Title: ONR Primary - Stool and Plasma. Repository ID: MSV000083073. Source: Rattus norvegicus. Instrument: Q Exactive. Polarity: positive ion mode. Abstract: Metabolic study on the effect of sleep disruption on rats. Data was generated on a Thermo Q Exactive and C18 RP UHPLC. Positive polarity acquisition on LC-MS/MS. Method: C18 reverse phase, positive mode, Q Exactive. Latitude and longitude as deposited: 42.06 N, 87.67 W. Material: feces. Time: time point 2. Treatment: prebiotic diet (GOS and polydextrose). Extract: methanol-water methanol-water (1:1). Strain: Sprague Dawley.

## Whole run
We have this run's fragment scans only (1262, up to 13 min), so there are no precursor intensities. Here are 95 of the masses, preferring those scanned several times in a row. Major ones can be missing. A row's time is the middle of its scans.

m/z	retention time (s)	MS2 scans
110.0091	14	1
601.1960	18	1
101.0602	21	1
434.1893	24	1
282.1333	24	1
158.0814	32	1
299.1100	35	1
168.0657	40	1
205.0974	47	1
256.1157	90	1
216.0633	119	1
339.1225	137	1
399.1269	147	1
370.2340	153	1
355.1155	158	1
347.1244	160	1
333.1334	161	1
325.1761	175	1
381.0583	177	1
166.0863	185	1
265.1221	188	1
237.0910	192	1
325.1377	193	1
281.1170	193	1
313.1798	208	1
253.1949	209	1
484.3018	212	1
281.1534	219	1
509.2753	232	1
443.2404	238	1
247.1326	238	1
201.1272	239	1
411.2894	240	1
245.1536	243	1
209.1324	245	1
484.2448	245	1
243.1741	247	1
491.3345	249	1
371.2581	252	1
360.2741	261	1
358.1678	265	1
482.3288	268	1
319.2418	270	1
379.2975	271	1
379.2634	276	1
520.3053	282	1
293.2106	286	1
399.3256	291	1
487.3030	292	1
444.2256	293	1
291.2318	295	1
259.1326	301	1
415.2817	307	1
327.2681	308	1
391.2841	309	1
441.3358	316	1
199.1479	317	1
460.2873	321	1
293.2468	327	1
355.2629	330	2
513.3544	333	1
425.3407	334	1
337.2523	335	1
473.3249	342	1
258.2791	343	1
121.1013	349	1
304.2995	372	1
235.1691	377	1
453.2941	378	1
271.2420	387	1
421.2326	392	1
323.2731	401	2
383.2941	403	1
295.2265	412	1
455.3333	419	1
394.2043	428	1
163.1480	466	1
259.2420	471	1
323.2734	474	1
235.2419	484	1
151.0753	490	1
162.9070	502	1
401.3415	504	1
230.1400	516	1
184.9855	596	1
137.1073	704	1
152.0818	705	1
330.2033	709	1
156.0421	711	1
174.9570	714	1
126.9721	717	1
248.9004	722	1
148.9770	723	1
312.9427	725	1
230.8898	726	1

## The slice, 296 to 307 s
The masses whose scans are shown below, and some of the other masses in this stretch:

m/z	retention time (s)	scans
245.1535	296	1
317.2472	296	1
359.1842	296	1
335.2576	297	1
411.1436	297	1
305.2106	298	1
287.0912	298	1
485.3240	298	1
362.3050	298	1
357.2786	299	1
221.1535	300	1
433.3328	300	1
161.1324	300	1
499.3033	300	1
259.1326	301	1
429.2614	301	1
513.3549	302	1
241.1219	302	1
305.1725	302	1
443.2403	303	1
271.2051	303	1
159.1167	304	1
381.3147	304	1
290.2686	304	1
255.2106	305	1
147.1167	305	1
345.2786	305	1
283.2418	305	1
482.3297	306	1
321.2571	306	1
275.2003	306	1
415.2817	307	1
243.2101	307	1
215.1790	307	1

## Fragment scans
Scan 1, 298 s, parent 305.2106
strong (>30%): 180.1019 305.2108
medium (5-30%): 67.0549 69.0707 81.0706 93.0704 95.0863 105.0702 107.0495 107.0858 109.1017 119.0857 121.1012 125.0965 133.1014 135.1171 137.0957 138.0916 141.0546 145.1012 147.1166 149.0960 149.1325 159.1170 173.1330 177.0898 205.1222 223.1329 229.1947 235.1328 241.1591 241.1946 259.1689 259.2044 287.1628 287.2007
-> Composition C19H29O3+; not identified further.
Fragment ions: 67.0549: C5H7+; 69.0707: C5H9+; 81.0706: C6H9+; 93.0704: C7H9+; 95.0863: C7H11+; 105.0702: C8H9+; 107.0495: C7H7O+; 107.0858: C8H11+; 109.1017: C8H13+; 119.0857: C9H11+; 121.1012: C9H13+; 125.0965: C8H13O+; 133.1014: C10H13+; 135.1171: C10H15+; 137.0957: C9H13O+; 141.0546: C7H9O3+; 145.1012: C11H13+; 147.1166: C11H15+; 149.0960: C10H13O+; 149.1325: C11H17+; 159.1170: C12H15+; 173.1330: C13H17+; 205.1222: C13H17O2+; 223.1329: C13H19O3+ (C6H10 lost); 229.1947: C17H25+ (C2H4O3 lost); 235.1328: C14H19O3+ (C5H10 lost); 241.1591: C17H21O+; 241.1946: C18H25+ (CH2O2 + H2O lost); 259.1689: C17H23O2+ (C2H6O lost); 287.2007: C19H27O2+ (H2O lost); 305.2108: C19H29O3+ precursor

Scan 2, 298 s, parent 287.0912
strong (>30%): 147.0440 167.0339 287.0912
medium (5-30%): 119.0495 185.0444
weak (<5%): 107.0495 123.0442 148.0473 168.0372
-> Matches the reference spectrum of Sakuranetin. Formula C16H14O5, ion [M+H]+, structure COc1cc(O)c2c(c1)OC(c1ccc(O)cc1)CC2=O. Stereochemistry is not determined. (Phenylpropanoids and polyketides > Flavonoids).
Fragment ions: 107.0495: C7H7O+; 119.0495: C8H7O+; 123.0442: C7H7O2+; 147.0440: C9H7O2+; 167.0339: C8H7O4+; 287.0912: C16H15O5+ precursor

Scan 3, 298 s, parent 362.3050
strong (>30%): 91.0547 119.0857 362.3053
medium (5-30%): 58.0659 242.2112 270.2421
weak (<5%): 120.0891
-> [M]+ of C23H40NO2; a weak lead is C[N+](C)(CCCCCCCCCCCCCC(=O)O)Cc1ccccc1 or something close to it.
Fragment ions: 58.0659: C3H8N+; 91.0547: C7H7+; 119.0857: C9H11+; 242.2112: C14H28NO2+; 270.2421: C16H32NO2+ (C7H8 lost); 362.3053: C23H40NO2+ precursor

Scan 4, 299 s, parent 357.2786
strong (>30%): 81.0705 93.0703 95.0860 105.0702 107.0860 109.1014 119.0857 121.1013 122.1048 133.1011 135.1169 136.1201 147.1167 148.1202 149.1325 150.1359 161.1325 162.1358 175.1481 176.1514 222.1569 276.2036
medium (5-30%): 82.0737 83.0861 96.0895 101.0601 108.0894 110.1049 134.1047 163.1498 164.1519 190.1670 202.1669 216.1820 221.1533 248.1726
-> Composition C24H37O2+; not identified further.
Fragment ions: 81.0705: C6H9+; 83.0861: C6H11+; 93.0703: C7H9+; 95.0860: C7H11+; 101.0601: C5H9O2+; 105.0702: C8H9+; 107.0860: C8H11+; 109.1014: C8H13+; 119.0857: C9H11+; 121.1013: C9H13+; 133.1011: C10H13+; 135.1169: C10H15+; 147.1167: C11H15+; 149.1325: C11H17+; 161.1325: C12H17+; 175.1481: C13H19+; 221.1533: C14H21O2+

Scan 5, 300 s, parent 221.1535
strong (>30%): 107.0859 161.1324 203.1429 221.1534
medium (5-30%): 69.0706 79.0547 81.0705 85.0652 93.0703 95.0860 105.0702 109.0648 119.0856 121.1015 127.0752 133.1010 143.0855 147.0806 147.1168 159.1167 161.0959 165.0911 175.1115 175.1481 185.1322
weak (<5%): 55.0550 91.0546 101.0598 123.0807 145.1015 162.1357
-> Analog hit: Walleminone | C=C1CC(O)C(O)C(C)C(=O)CC2C1CC2(C)C | [M+H-H2O]+ | delta -14.0157 | -CH2. Ion formula C14H21O2+. Treat the relationship as a lead only.
Fragment ions: 55.0550: C4H7+; 69.0706: C5H9+; 79.0547: C6H7+; 81.0705: C6H9+; 91.0546: C7H7+; 93.0703: C7H9+; 95.0860: C7H11+; 105.0702: C8H9+; 107.0859: C8H11+; 109.0648: C7H9O+; 119.0856: C9H11+; 121.1015: C9H13+; 123.0807: C8H11O+ (C6H10O lost); 127.0752: C7H11O2+ (C7H10 lost); 133.1010: C10H13+ (C4H8O2 lost); 143.0855: C11H11+; 145.1015: C11H13+ (C3H8O2 lost); 147.0806: C10H11O+ (C4H10O lost); 147.1168: C11H15+ (C3H6O2 lost); 159.1167: C12H15+ (C2H6O2 lost); 161.0959: C11H13O+ (C3H8O lost); 161.1324: C12H17+ (C2H4O2 lost); 165.0911: C10H13O2+ (C4H8 lost); 175.1115: C12H15O+ (C2H6O lost); 175.1481: C13H19+ (CH2O2 lost); 185.1322: C14H17+ (2 H2O lost); 203.1429: C14H19O+ (H2O lost); 221.1534: C14H21O2+ precursor

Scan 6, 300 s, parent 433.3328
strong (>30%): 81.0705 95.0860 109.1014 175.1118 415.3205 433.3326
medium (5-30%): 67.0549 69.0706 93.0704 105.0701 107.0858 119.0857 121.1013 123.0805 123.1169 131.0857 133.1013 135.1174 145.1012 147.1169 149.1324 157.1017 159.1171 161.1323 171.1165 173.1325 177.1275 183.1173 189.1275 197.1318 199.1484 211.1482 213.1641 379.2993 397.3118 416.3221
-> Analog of 7-Oxocholesterol (CC(C)CCCC(C)C1CCC2C3C(=O)C=C4CC(O)CCC4(C)C3CCC12C); mass difference +31.9898, +O2. Formula C27H44O4, [M+H]+. Suggests two more oxygens. The formula is firmer than the structure.
Fragment ions: 67.0549: C5H7+; 69.0706: C5H9+; 81.0705: C6H9+; 93.0704: C7H9+; 95.0860: C7H11+; 105.0701: C8H9+; 107.0858: C8H11+; 109.1014: C8H13+; 119.0857: C9H11+; 121.1013: C9H13+; 123.1169: C9H15+; 131.0857: C10H11+; 133.1013: C10H13+; 135.1174: C10H15+; 145.1012: C11H13+; 147.1169: C11H15+; 149.1324: C11H17+; 157.1017: C12H13+; 159.1171: C12H15+; 171.1165: C13H15+; 173.1325: C13H17+; 175.1118: C12H15O+; 177.1275: C12H17O+; 189.1275: C13H17O+; 197.1318: C15H17+; 199.1484: C15H19+; 211.1482: C16H19+; 213.1641: C16H21+; 397.3118: C27H41O2+ (2 H2O lost); 415.3205: C27H43O3+ (H2O lost); 433.3326: C27H45O4+ precursor

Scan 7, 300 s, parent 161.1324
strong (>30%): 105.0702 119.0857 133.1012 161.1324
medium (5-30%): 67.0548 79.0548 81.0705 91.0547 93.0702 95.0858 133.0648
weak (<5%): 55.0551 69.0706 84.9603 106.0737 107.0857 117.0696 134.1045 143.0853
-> Composition C12H17+; not identified further.
Fragment ions: 55.0551: C4H7+; 67.0548: C5H7+ (C7H10 lost); 69.0706: C5H9+ (C7H8 lost); 79.0548: C6H7+ (C6H10 lost); 81.0705: C6H9+ (C6H8 lost); 91.0547: C7H7+ (C5H10 lost); 93.0702: C7H9+ (C5H8 lost); 95.0858: C7H11+ (C5H6 lost); 105.0702: C8H9+ (C4H8 lost); 107.0857: C8H11+ (C4H6 lost); 117.0696: C9H9+ (C3H8 lost); 119.0857: C9H11+ (C3H6 lost); 133.1012: C10H13+ (C2H4 lost); 161.1324: C12H17+ precursor

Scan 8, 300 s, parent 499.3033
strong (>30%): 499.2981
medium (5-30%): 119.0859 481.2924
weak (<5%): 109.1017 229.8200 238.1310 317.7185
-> Losses from the precursor: H2O to 481.2924. Low-mass fragments fit 119.0859 C9H11+, 109.1017 C8H13+. Formula: undetermined. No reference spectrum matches.

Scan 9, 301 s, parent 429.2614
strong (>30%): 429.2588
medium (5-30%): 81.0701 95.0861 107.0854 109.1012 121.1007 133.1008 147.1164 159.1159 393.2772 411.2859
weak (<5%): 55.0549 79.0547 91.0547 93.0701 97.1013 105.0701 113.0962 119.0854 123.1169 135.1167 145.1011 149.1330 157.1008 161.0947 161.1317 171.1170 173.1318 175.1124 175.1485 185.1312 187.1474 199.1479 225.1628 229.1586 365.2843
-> Low-mass fragments fit 171.1170 C13H15+, 149.1330 C11H17+, 147.1164 C11H15+, 145.1011 C11H13+, 135.1167 C10H15+, 133.1008 C10H13+, 123.1169 C9H15+, 119.0854 C9H11+, 113.0962 C7H13O+, 109.1012 C8H13+, 107.0854 C8H11+, 105.0701 C8H9+, 97.1013 C7H13+, 95.0861 C7H11+, 93.0701 C7H9+, 91.0547 C7H7+, 81.0701 C6H9+, 79.0547 C6H7+, 55.0549 C4H7+. Commonly read as 91.0547 (benzyl or tropylium), though other structures fit. Formula: undetermined. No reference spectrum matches.

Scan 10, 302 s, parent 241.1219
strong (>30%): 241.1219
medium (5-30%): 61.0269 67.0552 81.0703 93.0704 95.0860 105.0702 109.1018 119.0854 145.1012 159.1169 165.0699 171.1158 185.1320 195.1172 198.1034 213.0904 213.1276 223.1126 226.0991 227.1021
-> Composition C16H17O2+; not identified further.
Fragment ions: 67.0552: C5H7+; 81.0703: C6H9+; 93.0704: C7H9+; 95.0860: C7H11+; 105.0702: C8H9+; 109.1018: C8H13+; 119.0854: C9H11+; 145.1012: C11H13+ (C5H4O2 lost); 159.1169: C12H15+ (C4H2O2 lost); 165.0699: C13H9+ (C3H8O2 lost); 185.1320: C14H17+ (C2O2 lost); 195.1172: C15H15+ (CH2O2 lost); 198.1034: C14H14O+•; 213.0904: C14H13O2+ (C2H4 lost); 213.1276: C15H17O+ (CO lost); 223.1126: C16H15O+ (H2O lost); 226.0991: C15H14O2+•; 241.1219: C16H17O2+ precursor

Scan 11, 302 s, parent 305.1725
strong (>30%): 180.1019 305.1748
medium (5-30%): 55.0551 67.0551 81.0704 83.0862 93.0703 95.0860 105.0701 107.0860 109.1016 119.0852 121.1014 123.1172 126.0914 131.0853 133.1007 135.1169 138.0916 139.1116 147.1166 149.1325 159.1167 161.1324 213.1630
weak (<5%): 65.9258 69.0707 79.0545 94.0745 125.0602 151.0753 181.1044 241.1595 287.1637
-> Best ion formula, uncertain: C18H25O4+.
Fragment ions: 55.0551: C4H7+; 67.0551: C5H7+; 69.0707: C5H9+; 79.0545: C6H7+; 81.0704: C6H9+; 83.0862: C6H11+; 93.0703: C7H9+; 95.0860: C7H11+; 105.0701: C8H9+; 107.0860: C8H11+; 109.1016: C8H13+; 119.0852: C9H11+; 121.1014: C9H13+; 123.1172: C9H15+; 125.0602: C7H9O2+; 131.0853: C10H11+; 133.1007: C10H13+; 135.1169: C10H15+; 139.1116: C9H15O+; 147.1166: C11H15+; 149.1325: C11H17+; 151.0753: C9H11O2+; 159.1167: C12H15+; 161.1324: C12H17+; 241.1595: C17H21O+ (CH2O2 + H2O lost); 287.1637: C18H23O3+ (H2O lost); 305.1748: C18H25O4+ precursor

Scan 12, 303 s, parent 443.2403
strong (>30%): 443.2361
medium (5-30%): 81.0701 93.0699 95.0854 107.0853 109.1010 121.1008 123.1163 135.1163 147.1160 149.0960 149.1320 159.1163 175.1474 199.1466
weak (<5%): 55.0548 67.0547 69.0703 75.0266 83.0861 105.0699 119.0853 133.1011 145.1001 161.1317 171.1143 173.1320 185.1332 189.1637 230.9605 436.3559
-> Low-mass fragments fit 173.1320 C13H17+, 133.1011 C10H13+, 121.1008 C9H13+, 119.0853 C9H11+, 109.1010 C8H13+, 107.0853 C8H11+, 105.0699 C8H9+, 95.0854 C7H11+, 93.0699 C7H9+, 83.0861 C6H11+, 81.0701 C6H9+, 69.0703 C5H9+, 67.0547 C5H7+, 55.0548 C4H7+. Formula: undetermined. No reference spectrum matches.

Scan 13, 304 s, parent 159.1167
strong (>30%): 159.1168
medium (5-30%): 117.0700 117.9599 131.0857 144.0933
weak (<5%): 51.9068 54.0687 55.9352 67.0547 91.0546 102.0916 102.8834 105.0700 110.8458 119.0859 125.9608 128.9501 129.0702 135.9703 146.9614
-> Best ion formula, uncertain: C12H15+.
Fragment ions: 67.0547: C5H7+ (C7H8 lost); 91.0546: C7H7+ (C5H8 lost); 105.0700: C8H9+ (C4H6 lost); 117.0700: C9H9+ (C3H6 lost); 119.0859: C9H11+ (C3H4 lost); 129.0702: C10H9+ (C2H6 lost); 131.0857: C10H11+ (C2H4 lost); 144.0933: C11H12+•; 159.1168: C12H15+ precursor

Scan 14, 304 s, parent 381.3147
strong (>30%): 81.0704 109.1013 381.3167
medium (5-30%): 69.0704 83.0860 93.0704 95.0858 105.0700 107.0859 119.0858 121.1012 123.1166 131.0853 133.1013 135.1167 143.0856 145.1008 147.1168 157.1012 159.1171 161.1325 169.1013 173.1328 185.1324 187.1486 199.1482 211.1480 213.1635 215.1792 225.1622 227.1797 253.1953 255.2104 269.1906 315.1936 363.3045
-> Composition C27H41O+; not identified further. Class: Steroids and steroid derivatives.
Fragment ions: 69.0704: C5H9+; 81.0704: C6H9+; 83.0860: C6H11+; 93.0704: C7H9+; 95.0858: C7H11+; 105.0700: C8H9+; 107.0859: C8H11+; 109.1013: C8H13+; 119.0858: C9H11+; 121.1012: C9H13+; 123.1166: C9H15+; 131.0853: C10H11+; 133.1013: C10H13+; 135.1167: C10H15+; 143.0856: C11H11+; 145.1008: C11H13+; 147.1168: C11H15+; 157.1012: C12H13+; 159.1171: C12H15+; 161.1325: C12H17+; 169.1013: C13H13+; 173.1328: C13H17+; 185.1324: C14H17+; 187.1486: C14H19+; 199.1482: C15H19+; 211.1480: C16H19+; 213.1635: C16H21+; 215.1792: C16H23+; 227.1797: C17H23+; 253.1953: C19H25+; 255.2104: C19H27+; 269.1906: C19H25O+; 363.3045: C27H39+ (H2O lost); 381.3167: C27H41O+ precursor

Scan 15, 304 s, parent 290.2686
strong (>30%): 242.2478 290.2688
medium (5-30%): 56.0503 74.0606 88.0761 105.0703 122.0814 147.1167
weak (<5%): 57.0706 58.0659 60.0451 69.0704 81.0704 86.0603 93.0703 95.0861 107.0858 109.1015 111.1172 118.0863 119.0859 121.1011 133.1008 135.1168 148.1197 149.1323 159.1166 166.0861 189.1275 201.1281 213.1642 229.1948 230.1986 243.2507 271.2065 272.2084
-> Best ion formula, uncertain: C16H36NO3+.
Fragment ions: 56.0503: C3H6N+; 57.0706: C4H9+; 58.0659: C3H8N+; 60.0451: C2H6NO+; 69.0704: C5H9+; 74.0606: C3H8NO+; 81.0704: C6H9+; 86.0603: C4H8NO+; 88.0761: C4H10NO+; 93.0703: C7H9+; 95.0861: C7H11+; 105.0703: C8H9+; 107.0858: C8H11+; 109.1015: C8H13+; 111.1172: C8H15+; 118.0863: C5H12NO2+; 119.0859: C9H11+; 121.1011: C9H13+; 122.0814: C4H12NO3+; 133.1008: C10H13+; 135.1168: C10H15+; 147.1167: C11H15+; 149.1323: C11H17+; 242.2478: C15H32NO+ (CH4O2 lost); 290.2688: C16H36NO3+ precursor

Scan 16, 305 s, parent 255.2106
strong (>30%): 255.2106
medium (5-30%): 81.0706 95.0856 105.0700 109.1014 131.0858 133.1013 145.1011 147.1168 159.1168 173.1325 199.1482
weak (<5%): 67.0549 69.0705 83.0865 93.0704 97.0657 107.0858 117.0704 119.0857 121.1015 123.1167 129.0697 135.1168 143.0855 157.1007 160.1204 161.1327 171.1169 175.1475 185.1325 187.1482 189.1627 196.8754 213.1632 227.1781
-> Composition C19H27+; not identified further. Class: Steroids and steroid derivatives.
Fragment ions: 67.0549: C5H7+; 69.0705: C5H9+; 81.0706: C6H9+; 83.0865: C6H11+; 93.0704: C7H9+; 95.0856: C7H11+; 105.0700: C8H9+; 107.0858: C8H11+; 109.1014: C8H13+; 117.0704: C9H9+; 119.0857: C9H11+; 121.1015: C9H13+; 123.1167: C9H15+; 129.0697: C10H9+; 131.0858: C10H11+; 133.1013: C10H13+; 135.1168: C10H15+; 143.0855: C11H11+; 145.1011: C11H13+; 147.1168: C11H15+; 157.1007: C12H13+ (C7H14 lost); 159.1168: C12H15+ (C7H12 lost); 161.1327: C12H17+ (C7H10 lost); 171.1169: C13H15+ (C6H12 lost); 173.1325: C13H17+ (C6H10 lost); 175.1475: C13H19+ (C6H8 lost); 185.1325: C14H17+ (C5H10 lost); 187.1482: C14H19+ (C5H8 lost); 199.1482: C15H19+ (C4H8 lost); 213.1632: C16H21+ (C3H6 lost); 255.2106: C19H27+ precursor

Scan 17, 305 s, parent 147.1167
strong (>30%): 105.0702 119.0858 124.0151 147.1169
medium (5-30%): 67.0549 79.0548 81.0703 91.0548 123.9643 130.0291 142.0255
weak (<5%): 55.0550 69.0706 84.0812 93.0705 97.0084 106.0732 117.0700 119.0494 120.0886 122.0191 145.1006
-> Composition C11H15+; not identified further.
Fragment ions: 67.0549: C5H7+ (C6H8 lost); 69.0706: C5H9+ (C6H6 lost); 79.0548: C6H7+ (C5H8 lost); 81.0703: C6H9+ (C5H6 lost); 91.0548: C7H7+ (C4H8 lost); 93.0705: C7H9+ (C4H6 lost); 105.0702: C8H9+ (C3H6 lost); 117.0700: C9H9+ (C2H6 lost); 119.0858: C9H11+ (C2H4 lost); 147.1169: C11H15+ precursor

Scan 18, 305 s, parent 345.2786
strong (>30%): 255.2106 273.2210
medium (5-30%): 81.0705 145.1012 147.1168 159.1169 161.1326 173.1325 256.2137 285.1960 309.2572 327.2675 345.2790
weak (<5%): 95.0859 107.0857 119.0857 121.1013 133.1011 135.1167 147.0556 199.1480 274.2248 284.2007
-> Composition C23H37O2+; not identified further. Class: Steroids and steroid derivatives.
Fragment ions: 81.0705: C6H9+; 95.0859: C7H11+; 107.0857: C8H11+; 145.1012: C11H13+; 147.1168: C11H15+; 159.1169: C12H15+; 161.1326: C12H17+; 173.1325: C13H17+; 199.1480: C15H19+; 255.2106: C19H27+ (C4H10O2 lost); 273.2210: C19H29O+ (C4H8O lost); 309.2572: C23H33+ (2 H2O lost); 327.2675: C23H35O+ (H2O lost); 345.2790: C23H37O2+ precursor

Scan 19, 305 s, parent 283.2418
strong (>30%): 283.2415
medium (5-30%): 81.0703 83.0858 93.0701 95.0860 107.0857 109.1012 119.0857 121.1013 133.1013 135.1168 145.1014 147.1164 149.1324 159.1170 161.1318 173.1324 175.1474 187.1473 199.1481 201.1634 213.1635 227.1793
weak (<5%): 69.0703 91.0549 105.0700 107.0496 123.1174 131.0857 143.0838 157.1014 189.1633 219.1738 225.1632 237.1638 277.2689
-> Composition C21H31+; not identified further.
Structure candidates for C21H34O2 [M+H-2H2O]+, most likely first: C=CC1CCC2C3C(O)CC4CC(O)CCC4(C)C3CCC12C 0.13; C=CC1CCC2C3CCC4CC(O)CCC4(C)C3CC(O)C12C 0.09; none of these 0.78
Fragment ions: 69.0703: C5H9+; 81.0703: C6H9+; 83.0858: C6H11+; 91.0549: C7H7+; 93.0701: C7H9+; 95.0860: C7H11+; 105.0700: C8H9+; 107.0857: C8H11+; 109.1012: C8H13+; 119.0857: C9H11+; 121.1013: C9H13+; 123.1174: C9H15+; 131.0857: C10H11+; 133.1013: C10H13+; 135.1168: C10H15+; 145.1014: C11H13+; 147.1164: C11H15+; 149.1324: C11H17+; 157.1014: C12H13+; 159.1170: C12H15+; 161.1318: C12H17+; 173.1324: C13H17+; 175.1474: C13H19+; 189.1633: C14H21+ (C7H10 lost); 199.1481: C15H19+ (C6H12 lost); 201.1634: C15H21+ (C6H10 lost); 213.1635: C16H21+ (C5H10 lost); 225.1632: C17H21+ (C4H10 lost); 227.1793: C17H23+ (C4H8 lost); 283.2415: C21H31+ precursor

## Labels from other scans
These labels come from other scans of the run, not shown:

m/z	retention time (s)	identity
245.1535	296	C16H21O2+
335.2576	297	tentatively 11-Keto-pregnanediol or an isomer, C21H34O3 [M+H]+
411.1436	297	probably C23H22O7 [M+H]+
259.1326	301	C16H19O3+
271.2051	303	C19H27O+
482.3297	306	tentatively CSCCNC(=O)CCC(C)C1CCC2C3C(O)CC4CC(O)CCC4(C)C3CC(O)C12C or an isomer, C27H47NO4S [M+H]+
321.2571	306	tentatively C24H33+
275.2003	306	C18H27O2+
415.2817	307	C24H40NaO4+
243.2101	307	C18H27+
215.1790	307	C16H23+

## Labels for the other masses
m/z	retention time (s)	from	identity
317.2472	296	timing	probably [M+H-H2O]+ of the molecule that gives 335.2576 (tentatively 11-Keto-pregnanediol or an isomer)
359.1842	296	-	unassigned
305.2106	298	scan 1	C19H29O3+
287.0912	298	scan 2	putatively Sakuranetin, C16H14O5 [M+H]+
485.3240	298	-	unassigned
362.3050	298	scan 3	tentatively C[N+](C)(CCCCCCCCCCCCCC(=O)O)Cc1ccccc1 or an isomer, C23H40NO2 [M]+
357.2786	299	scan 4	C24H37O2+
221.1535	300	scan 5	C14H21O2+
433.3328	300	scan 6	probably C27H44O4 [M+H]+
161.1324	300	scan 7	C12H17+
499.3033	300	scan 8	unassigned
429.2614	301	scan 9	unassigned
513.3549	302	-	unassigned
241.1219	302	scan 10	C16H17O2+
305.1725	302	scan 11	tentatively C18H25O4+
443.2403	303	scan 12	unassigned
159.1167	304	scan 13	tentatively C12H15+
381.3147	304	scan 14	C27H41O+
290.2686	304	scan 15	tentatively C16H36NO3+
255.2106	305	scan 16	C19H27+
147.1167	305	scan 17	C11H15+
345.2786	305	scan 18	C23H37O2+
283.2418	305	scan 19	C21H31+

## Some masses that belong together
- At 297 s, 2 masses probably come from one molecule, tentatively 11-Keto-pregnanediol or an isomer (C21H34O3): 335.2576 [M+H]+ and 317.2472 [M+H-H2O]+.